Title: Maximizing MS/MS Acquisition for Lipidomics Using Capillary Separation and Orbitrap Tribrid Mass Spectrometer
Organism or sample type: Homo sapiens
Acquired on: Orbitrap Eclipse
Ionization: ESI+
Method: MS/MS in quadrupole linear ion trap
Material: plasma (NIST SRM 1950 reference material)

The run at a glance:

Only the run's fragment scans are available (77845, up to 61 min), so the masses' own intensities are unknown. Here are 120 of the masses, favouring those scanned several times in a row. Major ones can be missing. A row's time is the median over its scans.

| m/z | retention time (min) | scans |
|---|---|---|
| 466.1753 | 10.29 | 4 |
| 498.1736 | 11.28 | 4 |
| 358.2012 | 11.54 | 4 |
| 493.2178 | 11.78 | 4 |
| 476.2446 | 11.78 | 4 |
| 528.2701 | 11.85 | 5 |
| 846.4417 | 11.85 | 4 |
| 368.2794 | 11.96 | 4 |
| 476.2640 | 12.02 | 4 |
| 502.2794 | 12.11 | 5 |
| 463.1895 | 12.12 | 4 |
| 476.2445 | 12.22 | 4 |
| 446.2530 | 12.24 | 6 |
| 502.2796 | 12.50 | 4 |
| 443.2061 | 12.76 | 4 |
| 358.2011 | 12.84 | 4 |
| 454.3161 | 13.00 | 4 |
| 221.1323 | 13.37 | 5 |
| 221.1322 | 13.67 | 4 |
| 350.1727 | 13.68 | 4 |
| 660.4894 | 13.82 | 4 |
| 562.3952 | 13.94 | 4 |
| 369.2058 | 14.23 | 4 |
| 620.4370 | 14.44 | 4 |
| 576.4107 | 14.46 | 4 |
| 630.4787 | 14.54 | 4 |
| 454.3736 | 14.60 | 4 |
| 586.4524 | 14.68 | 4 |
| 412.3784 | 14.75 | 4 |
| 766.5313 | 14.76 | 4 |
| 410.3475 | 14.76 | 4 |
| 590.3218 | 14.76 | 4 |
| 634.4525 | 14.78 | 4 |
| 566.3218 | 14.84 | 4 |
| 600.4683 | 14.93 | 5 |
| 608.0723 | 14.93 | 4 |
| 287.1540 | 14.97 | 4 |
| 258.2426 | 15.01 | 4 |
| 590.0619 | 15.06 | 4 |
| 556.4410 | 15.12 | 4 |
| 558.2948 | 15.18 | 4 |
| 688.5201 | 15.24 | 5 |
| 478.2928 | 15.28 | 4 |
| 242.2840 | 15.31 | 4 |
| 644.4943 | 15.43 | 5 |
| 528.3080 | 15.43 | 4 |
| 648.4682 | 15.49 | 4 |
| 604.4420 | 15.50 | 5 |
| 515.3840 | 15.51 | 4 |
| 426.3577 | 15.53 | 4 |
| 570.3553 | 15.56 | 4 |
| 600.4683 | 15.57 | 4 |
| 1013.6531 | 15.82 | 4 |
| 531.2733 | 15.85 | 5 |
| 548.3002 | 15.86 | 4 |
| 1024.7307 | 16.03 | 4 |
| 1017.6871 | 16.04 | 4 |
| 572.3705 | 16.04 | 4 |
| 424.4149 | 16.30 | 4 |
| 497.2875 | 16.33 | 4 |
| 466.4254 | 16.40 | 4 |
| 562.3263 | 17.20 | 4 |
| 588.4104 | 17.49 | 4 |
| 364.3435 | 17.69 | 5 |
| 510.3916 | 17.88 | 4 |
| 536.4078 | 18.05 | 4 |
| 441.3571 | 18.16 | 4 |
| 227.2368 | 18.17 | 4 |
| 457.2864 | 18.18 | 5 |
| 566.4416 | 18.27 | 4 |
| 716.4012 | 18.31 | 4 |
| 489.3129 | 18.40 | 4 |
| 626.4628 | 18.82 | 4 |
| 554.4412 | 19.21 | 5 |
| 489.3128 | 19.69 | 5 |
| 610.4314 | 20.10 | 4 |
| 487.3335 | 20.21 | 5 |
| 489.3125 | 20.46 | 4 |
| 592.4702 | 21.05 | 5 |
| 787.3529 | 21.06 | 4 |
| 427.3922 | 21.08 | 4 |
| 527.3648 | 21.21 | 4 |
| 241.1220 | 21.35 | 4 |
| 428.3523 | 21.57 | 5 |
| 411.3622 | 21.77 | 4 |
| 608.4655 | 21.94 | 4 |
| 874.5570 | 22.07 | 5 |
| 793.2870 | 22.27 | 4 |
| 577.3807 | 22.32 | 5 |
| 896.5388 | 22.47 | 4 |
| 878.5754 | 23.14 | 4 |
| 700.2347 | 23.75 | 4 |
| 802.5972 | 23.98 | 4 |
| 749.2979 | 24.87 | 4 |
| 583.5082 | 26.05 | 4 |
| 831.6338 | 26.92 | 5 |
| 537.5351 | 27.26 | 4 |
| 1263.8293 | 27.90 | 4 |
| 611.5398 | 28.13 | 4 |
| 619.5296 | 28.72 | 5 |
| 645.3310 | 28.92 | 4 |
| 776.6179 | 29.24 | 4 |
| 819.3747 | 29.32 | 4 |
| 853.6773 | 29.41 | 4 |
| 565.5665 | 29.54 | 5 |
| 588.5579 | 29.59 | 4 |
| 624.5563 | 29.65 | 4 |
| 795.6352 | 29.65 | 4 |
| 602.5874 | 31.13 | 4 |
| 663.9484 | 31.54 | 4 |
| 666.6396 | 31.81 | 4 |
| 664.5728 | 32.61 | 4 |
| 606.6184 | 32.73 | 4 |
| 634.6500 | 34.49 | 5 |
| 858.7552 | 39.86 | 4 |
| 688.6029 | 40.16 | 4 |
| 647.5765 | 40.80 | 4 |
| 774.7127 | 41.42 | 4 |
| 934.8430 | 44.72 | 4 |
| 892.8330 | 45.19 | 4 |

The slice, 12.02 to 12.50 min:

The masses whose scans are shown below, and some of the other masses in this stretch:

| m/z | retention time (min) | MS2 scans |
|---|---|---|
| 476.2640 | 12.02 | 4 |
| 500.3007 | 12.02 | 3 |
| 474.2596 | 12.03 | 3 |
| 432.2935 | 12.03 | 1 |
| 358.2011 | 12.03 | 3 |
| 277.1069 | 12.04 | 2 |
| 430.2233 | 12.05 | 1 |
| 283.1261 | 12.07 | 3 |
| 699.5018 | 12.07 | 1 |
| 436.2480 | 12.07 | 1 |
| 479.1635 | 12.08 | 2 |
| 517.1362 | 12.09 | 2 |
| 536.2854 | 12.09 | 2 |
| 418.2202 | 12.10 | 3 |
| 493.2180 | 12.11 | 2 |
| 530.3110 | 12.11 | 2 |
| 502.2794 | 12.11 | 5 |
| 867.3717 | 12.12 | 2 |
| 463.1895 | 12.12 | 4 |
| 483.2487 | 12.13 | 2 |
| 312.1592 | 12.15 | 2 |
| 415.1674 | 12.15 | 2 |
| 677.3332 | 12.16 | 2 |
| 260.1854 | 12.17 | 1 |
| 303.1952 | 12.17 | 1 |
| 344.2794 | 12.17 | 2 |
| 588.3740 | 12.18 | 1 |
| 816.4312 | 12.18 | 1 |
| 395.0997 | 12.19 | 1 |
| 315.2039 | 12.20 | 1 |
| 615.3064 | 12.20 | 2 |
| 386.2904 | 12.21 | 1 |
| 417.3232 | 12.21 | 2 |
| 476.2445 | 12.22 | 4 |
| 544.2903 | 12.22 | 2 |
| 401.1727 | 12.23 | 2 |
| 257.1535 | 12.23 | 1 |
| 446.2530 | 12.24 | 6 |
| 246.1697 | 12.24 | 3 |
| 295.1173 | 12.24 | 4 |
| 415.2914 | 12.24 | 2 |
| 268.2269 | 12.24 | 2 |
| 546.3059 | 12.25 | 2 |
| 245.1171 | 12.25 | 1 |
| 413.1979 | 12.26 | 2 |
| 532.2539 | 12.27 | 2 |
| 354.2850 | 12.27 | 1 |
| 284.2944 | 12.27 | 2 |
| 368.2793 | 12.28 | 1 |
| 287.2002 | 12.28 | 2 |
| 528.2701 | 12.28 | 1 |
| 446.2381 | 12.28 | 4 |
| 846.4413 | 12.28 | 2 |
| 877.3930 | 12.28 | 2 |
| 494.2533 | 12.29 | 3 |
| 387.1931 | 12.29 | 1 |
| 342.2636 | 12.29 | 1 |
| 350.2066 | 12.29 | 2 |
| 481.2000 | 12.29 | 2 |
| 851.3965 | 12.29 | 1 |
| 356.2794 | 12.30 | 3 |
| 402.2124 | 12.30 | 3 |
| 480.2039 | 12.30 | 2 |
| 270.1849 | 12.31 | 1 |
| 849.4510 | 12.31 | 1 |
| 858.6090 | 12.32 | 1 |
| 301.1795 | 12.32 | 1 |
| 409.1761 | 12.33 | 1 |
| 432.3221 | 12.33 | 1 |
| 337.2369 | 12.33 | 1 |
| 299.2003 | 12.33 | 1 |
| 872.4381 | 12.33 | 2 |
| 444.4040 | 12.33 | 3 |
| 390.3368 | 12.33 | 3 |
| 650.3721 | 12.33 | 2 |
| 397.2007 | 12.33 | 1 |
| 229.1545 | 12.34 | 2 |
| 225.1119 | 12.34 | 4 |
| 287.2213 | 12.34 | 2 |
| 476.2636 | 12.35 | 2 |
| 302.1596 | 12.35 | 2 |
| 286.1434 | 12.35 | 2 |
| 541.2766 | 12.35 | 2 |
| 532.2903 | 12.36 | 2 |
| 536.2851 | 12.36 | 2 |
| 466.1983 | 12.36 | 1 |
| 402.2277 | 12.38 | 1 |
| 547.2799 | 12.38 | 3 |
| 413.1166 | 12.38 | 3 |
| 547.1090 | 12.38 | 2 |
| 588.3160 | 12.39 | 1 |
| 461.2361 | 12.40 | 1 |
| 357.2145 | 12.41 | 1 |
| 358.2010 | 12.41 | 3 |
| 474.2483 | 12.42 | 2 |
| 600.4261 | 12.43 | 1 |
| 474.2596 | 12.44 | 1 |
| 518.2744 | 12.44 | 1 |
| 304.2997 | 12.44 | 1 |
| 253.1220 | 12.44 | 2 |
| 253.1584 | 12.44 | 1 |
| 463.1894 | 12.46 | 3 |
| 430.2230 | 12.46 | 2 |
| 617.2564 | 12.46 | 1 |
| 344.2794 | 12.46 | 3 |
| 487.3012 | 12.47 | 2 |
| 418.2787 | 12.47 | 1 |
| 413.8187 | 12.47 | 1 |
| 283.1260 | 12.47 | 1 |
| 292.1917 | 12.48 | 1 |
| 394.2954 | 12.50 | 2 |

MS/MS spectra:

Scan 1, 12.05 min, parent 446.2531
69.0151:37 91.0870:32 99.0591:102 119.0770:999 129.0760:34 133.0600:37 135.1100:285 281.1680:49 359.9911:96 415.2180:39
Best ion formula, uncertain: C25H36NO6+. This scan alone may not settle the call. Much of the strong signal is not assigned to this ion.

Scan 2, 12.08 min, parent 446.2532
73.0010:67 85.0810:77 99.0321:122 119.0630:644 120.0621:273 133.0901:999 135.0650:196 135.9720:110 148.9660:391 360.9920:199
Best ion formula, uncertain: C25H36NO6+. This scan alone may not settle the call.

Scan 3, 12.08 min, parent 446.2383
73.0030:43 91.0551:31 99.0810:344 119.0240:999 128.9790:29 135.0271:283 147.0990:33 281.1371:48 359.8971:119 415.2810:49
Best ion formula, uncertain: C21H36NO9+. This scan alone may not settle the call. Much of the strong signal is not assigned to this ion.

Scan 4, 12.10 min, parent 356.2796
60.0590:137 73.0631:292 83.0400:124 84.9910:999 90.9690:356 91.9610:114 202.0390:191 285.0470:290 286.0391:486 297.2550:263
Best ion formula, uncertain: C20H38NO4+.

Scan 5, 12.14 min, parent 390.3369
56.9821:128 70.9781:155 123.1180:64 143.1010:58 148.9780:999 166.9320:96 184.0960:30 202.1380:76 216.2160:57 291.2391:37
Best ion formula, uncertain: C25H44NO2+. This scan alone may not settle the call. Much of the strong signal is not assigned to this ion.

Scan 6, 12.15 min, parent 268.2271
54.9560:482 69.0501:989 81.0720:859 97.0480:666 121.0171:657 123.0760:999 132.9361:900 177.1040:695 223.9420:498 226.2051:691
Best ion formula, uncertain: C16H30NO2+.

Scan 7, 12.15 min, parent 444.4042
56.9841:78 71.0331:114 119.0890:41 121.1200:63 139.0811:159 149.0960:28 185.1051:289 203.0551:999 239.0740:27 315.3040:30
Composition C26H54NO4+; not identified further. This scan alone may not settle the call. Much of the strong signal is not assigned to this ion.

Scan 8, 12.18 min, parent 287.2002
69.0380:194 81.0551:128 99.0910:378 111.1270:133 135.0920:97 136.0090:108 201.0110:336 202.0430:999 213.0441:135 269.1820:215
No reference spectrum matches. No formula scored well.

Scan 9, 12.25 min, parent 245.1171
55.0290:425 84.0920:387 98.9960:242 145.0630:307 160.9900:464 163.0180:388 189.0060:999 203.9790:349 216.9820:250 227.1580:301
Best ion formula, uncertain: C15H17O3+. This ion alone may not settle the call. Much of the strong signal is not assigned to this ion.

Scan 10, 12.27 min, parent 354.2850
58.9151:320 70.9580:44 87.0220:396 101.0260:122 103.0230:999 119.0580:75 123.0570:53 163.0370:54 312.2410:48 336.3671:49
Composition C17H40NO6+; not identified further. This scan alone may not settle the call. Much of the strong signal is not assigned to this ion.

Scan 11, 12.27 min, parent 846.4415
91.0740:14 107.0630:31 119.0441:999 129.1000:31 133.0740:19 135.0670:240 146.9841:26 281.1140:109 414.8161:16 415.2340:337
Best ion formula, uncertain: C48H64NO12+. This ion alone may not settle the call. Much of the strong signal is not assigned to this ion.

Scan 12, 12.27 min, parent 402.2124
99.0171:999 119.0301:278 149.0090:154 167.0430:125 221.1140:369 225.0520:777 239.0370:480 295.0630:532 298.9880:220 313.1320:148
Likely siloxane background ion. This scan alone may not settle the call.

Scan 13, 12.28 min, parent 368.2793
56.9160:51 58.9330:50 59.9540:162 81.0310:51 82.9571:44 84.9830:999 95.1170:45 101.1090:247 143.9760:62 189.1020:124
Composition C21H38NO4+; not identified further. This scan alone may not settle the call. Much of the strong signal is not assigned to this ion.

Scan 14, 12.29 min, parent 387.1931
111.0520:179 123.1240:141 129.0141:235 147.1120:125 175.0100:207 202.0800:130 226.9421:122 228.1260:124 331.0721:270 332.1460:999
Best ion formula, uncertain: C21H27N2O5+. This scan alone may not settle the call.

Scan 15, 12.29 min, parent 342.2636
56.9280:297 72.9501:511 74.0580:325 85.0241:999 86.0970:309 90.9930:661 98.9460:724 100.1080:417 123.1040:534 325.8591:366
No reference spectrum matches. No formula scored well.

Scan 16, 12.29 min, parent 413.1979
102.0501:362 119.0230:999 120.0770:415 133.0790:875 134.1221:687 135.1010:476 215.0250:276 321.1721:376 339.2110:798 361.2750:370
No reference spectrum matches. No formula scored well.

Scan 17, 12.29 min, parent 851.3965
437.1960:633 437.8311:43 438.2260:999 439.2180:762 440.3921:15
Best ion formula, uncertain: C48H60NaO12+. This scan alone may not settle the call.

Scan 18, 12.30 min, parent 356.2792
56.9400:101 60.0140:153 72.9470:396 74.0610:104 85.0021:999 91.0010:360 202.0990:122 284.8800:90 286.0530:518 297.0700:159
Best ion formula, uncertain: C20H38NO4+. This scan alone may not settle the call. Much of the strong signal is not assigned to this ion.

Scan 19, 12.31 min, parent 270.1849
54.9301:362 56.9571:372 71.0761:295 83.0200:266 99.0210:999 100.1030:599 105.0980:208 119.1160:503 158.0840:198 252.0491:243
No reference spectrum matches. No formula scored well.

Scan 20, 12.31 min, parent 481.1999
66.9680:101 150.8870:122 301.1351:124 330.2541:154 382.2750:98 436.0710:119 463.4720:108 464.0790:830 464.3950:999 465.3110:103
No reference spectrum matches. No formula scored well. Neutral losses: C6H12O6 to 301.1351.

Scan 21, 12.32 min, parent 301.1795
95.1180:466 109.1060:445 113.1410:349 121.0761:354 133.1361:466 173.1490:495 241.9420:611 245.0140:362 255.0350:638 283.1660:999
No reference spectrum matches. No formula scored well.

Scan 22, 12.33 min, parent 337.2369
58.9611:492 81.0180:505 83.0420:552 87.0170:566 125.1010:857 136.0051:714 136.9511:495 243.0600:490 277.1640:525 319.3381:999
Best ion formula, uncertain: C20H33O4+.

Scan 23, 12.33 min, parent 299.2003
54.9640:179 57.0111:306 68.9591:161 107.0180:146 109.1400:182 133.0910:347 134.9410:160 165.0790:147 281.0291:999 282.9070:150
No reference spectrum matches. No formula scored well.

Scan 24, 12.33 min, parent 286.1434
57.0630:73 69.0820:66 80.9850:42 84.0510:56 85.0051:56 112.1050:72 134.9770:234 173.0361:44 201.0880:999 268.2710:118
Best ion formula, uncertain: C17H20NO3+. Much of the strong signal is not assigned to this ion.

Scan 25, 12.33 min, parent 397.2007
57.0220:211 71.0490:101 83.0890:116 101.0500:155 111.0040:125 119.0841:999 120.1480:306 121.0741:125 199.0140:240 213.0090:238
Composition C24H29O5+; not identified further. This scan alone may not settle the call. Much of the strong signal is not assigned to this ion.

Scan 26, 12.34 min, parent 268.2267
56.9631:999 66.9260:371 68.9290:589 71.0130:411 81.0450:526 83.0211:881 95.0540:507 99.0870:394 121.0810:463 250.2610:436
Best ion formula, uncertain: C16H30NO2+. This scan alone may not settle the call. Much of the strong signal is not assigned to this ion.

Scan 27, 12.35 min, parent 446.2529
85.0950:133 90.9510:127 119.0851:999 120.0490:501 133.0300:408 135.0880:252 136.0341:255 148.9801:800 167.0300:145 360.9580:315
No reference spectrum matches. No formula scored well.

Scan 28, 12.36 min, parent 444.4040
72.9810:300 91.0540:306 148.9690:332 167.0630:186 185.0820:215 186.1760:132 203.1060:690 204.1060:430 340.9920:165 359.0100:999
Best ion formula, uncertain: C26H54NO4+. This scan alone may not settle the call. Much of the strong signal is not assigned to this ion.

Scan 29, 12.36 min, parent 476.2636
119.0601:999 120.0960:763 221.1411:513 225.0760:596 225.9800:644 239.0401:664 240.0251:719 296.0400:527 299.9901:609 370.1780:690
Likely siloxane background ion. This scan alone may not settle the call.

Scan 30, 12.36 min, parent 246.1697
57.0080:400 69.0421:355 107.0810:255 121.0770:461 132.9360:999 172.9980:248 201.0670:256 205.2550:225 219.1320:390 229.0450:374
Best ion formula, uncertain: C12H24NO4+. Much of the strong signal is not assigned to this ion.

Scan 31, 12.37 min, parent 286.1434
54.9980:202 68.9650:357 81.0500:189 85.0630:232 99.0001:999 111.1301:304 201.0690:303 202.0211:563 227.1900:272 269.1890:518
Composition C17H20NO3+; not identified further. This scan alone may not settle the call. Much of the strong signal is not assigned to this ion.

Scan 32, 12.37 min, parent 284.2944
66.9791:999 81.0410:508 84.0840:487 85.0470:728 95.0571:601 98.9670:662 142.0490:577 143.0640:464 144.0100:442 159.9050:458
Best ion formula, uncertain: C18H38NO+. Much of the strong signal is not assigned to this ion.

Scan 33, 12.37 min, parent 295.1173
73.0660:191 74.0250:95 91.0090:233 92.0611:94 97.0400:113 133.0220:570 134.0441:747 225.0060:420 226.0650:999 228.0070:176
Likely siloxane background ion. This scan alone may not settle the call.

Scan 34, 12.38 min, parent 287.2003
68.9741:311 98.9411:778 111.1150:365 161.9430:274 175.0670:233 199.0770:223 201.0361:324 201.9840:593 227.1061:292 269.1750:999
Best ion formula, uncertain: C19H27O2+. The call may need more than this one scan. Much of the strong signal is not assigned to this ion.

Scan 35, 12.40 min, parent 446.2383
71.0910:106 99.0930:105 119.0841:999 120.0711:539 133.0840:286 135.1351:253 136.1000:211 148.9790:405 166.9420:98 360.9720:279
Best ion formula, uncertain: C21H36NO9+. This scan alone may not settle the call. Much of the strong signal is not assigned to this ion.

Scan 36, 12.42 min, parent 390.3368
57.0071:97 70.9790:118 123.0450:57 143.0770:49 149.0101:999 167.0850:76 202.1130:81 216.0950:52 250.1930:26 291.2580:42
Composition C25H44NO2+; not identified further. This scan alone may not settle the call. Much of the strong signal is not assigned to this ion.

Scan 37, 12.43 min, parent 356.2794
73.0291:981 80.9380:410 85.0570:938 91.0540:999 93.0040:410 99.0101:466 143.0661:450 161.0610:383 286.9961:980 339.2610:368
Best ion formula, uncertain: C20H38NO4+. Much of the strong signal is not assigned to this ion.

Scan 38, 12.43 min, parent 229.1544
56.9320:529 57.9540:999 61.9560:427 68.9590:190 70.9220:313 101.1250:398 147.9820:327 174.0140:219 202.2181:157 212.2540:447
Best ion formula, uncertain: C11H21N2O3+. This scan alone may not settle the call. Much of the strong signal is not assigned to this ion.

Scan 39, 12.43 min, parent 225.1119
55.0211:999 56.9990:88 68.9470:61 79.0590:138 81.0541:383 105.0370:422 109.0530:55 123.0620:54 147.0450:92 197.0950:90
Composition C12H17O4+; not identified further. This scan alone may not settle the call.

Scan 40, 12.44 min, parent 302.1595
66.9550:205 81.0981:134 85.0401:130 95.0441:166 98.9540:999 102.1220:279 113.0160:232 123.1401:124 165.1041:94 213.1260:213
Composition C14H24NO6+; not identified further. This scan alone may not settle the call. Much of the strong signal is not assigned to this ion.

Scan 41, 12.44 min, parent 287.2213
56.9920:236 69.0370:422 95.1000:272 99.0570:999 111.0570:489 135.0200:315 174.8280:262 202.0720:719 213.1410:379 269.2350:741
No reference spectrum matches. No formula scored well.

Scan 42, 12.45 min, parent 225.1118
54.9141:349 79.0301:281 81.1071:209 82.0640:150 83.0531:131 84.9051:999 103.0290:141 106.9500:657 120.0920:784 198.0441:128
Composition C12H17O4+; not identified further. This scan alone may not settle the call. Much of the strong signal is not assigned to this ion.

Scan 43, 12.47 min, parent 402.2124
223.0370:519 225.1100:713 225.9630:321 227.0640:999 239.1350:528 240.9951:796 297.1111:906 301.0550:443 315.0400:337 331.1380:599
Best ion formula, uncertain: C19H32NO8+. Much of the strong signal is not assigned to this ion.

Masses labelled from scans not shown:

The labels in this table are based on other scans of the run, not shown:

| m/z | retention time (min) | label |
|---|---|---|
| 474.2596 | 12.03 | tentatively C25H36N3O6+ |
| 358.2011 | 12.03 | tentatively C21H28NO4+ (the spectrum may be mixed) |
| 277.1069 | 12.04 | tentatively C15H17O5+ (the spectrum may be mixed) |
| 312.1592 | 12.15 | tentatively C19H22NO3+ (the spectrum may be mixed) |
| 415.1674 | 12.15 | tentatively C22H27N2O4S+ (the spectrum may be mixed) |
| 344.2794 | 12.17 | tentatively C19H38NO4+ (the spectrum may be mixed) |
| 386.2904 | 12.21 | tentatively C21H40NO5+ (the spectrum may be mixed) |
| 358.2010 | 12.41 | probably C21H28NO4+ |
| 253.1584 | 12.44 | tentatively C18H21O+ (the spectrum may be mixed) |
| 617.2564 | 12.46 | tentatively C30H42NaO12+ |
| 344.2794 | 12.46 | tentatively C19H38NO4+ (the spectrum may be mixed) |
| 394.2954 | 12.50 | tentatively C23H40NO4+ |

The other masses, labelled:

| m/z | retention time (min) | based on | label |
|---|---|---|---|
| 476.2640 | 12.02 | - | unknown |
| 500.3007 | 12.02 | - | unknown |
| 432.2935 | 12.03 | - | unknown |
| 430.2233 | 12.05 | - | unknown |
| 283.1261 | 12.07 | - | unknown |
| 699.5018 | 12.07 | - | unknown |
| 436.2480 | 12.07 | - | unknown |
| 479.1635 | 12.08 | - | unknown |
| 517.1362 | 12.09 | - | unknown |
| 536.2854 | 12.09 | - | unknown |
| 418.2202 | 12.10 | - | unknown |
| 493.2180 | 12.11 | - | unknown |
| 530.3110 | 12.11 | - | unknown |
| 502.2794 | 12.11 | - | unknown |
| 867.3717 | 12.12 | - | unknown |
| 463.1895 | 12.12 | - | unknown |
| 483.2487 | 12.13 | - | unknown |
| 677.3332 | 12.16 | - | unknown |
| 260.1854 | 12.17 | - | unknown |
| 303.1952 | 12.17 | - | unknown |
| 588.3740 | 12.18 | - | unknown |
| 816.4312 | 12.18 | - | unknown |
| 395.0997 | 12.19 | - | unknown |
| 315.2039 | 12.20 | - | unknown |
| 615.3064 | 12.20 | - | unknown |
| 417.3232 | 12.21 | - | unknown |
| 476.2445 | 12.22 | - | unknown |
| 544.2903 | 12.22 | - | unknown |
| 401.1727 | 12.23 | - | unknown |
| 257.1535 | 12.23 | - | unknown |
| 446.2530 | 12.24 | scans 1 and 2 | tentatively C25H36NO6+ (the spectrum may be mixed) |
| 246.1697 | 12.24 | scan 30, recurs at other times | tentatively C12H24NO4+ (the spectrum may be mixed) (perhaps background, or a peak's tail) |
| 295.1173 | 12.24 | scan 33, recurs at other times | probably a siloxane background ion (perhaps background, or a peak's tail) |
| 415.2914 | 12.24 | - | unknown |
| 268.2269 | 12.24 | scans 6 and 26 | tentatively C16H30NO2+ |
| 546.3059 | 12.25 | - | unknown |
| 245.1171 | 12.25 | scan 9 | tentatively C15H17O3+ (the spectrum may be mixed) |
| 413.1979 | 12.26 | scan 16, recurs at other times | unknown (perhaps background, or a peak's tail) |
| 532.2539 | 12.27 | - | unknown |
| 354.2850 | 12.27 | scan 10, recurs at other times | probably C17H40NO6+ (the spectrum may be mixed) (perhaps background, or a peak's tail) |
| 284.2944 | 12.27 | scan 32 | tentatively C18H38NO+ (the spectrum may be mixed) |
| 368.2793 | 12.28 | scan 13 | probably C21H38NO4+ (the spectrum may be mixed) |
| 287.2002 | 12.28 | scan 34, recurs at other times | tentatively C19H27O2+ (the spectrum may be mixed) (perhaps background, or a peak's tail) |
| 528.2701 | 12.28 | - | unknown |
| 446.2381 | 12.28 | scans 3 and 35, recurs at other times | tentatively C21H36NO9+ (the spectrum may be mixed) (perhaps background, or a peak's tail) |
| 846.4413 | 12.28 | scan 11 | tentatively C48H64NO12+ (the spectrum may be mixed) |
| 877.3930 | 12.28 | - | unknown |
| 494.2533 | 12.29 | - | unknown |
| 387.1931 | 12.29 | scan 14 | tentatively C21H27N2O5+ |
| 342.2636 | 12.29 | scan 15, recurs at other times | unknown (perhaps background, or a peak's tail) |
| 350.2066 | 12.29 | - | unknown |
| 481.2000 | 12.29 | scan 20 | unknown |
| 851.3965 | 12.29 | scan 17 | tentatively C48H60NaO12+ |
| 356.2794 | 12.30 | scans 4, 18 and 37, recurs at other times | tentatively C20H38NO4+ (perhaps background, or a peak's tail) |
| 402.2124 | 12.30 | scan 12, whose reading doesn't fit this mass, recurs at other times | unknown (perhaps background, or a peak's tail) |
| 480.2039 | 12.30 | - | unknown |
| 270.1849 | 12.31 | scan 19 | unknown |
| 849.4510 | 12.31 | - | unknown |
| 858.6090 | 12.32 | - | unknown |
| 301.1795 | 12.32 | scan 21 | unknown |
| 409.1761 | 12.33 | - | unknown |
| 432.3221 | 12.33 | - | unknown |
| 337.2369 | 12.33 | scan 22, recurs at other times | tentatively C20H33O4+ (perhaps background, or a peak's tail) |
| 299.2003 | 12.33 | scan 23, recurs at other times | unknown (perhaps background, or a peak's tail) |
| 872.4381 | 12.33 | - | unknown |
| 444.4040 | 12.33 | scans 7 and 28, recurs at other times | probably C26H54NO4+ (the spectrum may be mixed) (perhaps background, or a peak's tail) |
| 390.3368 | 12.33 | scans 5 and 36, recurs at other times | tentatively C25H44NO2+ (the spectrum may be mixed) (perhaps background, or a peak's tail) |
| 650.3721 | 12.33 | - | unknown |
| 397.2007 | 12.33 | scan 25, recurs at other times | probably C24H29O5+ (the spectrum may be mixed) (perhaps background, or a peak's tail) |
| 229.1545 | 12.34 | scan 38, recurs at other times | tentatively C11H21N2O3+ (the spectrum may be mixed) (perhaps background, or a peak's tail) |
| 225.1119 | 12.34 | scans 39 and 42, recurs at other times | probably C12H17O4+ (perhaps background, or a peak's tail) |
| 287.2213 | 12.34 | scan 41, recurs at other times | unknown (perhaps background, or a peak's tail) |
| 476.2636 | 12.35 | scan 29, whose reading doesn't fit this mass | unknown |
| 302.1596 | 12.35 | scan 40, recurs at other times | probably C14H24NO6+ (the spectrum may be mixed) (perhaps background, or a peak's tail) |
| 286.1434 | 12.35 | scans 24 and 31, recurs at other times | tentatively C17H20NO3+ (the spectrum may be mixed) (perhaps background, or a peak's tail) |
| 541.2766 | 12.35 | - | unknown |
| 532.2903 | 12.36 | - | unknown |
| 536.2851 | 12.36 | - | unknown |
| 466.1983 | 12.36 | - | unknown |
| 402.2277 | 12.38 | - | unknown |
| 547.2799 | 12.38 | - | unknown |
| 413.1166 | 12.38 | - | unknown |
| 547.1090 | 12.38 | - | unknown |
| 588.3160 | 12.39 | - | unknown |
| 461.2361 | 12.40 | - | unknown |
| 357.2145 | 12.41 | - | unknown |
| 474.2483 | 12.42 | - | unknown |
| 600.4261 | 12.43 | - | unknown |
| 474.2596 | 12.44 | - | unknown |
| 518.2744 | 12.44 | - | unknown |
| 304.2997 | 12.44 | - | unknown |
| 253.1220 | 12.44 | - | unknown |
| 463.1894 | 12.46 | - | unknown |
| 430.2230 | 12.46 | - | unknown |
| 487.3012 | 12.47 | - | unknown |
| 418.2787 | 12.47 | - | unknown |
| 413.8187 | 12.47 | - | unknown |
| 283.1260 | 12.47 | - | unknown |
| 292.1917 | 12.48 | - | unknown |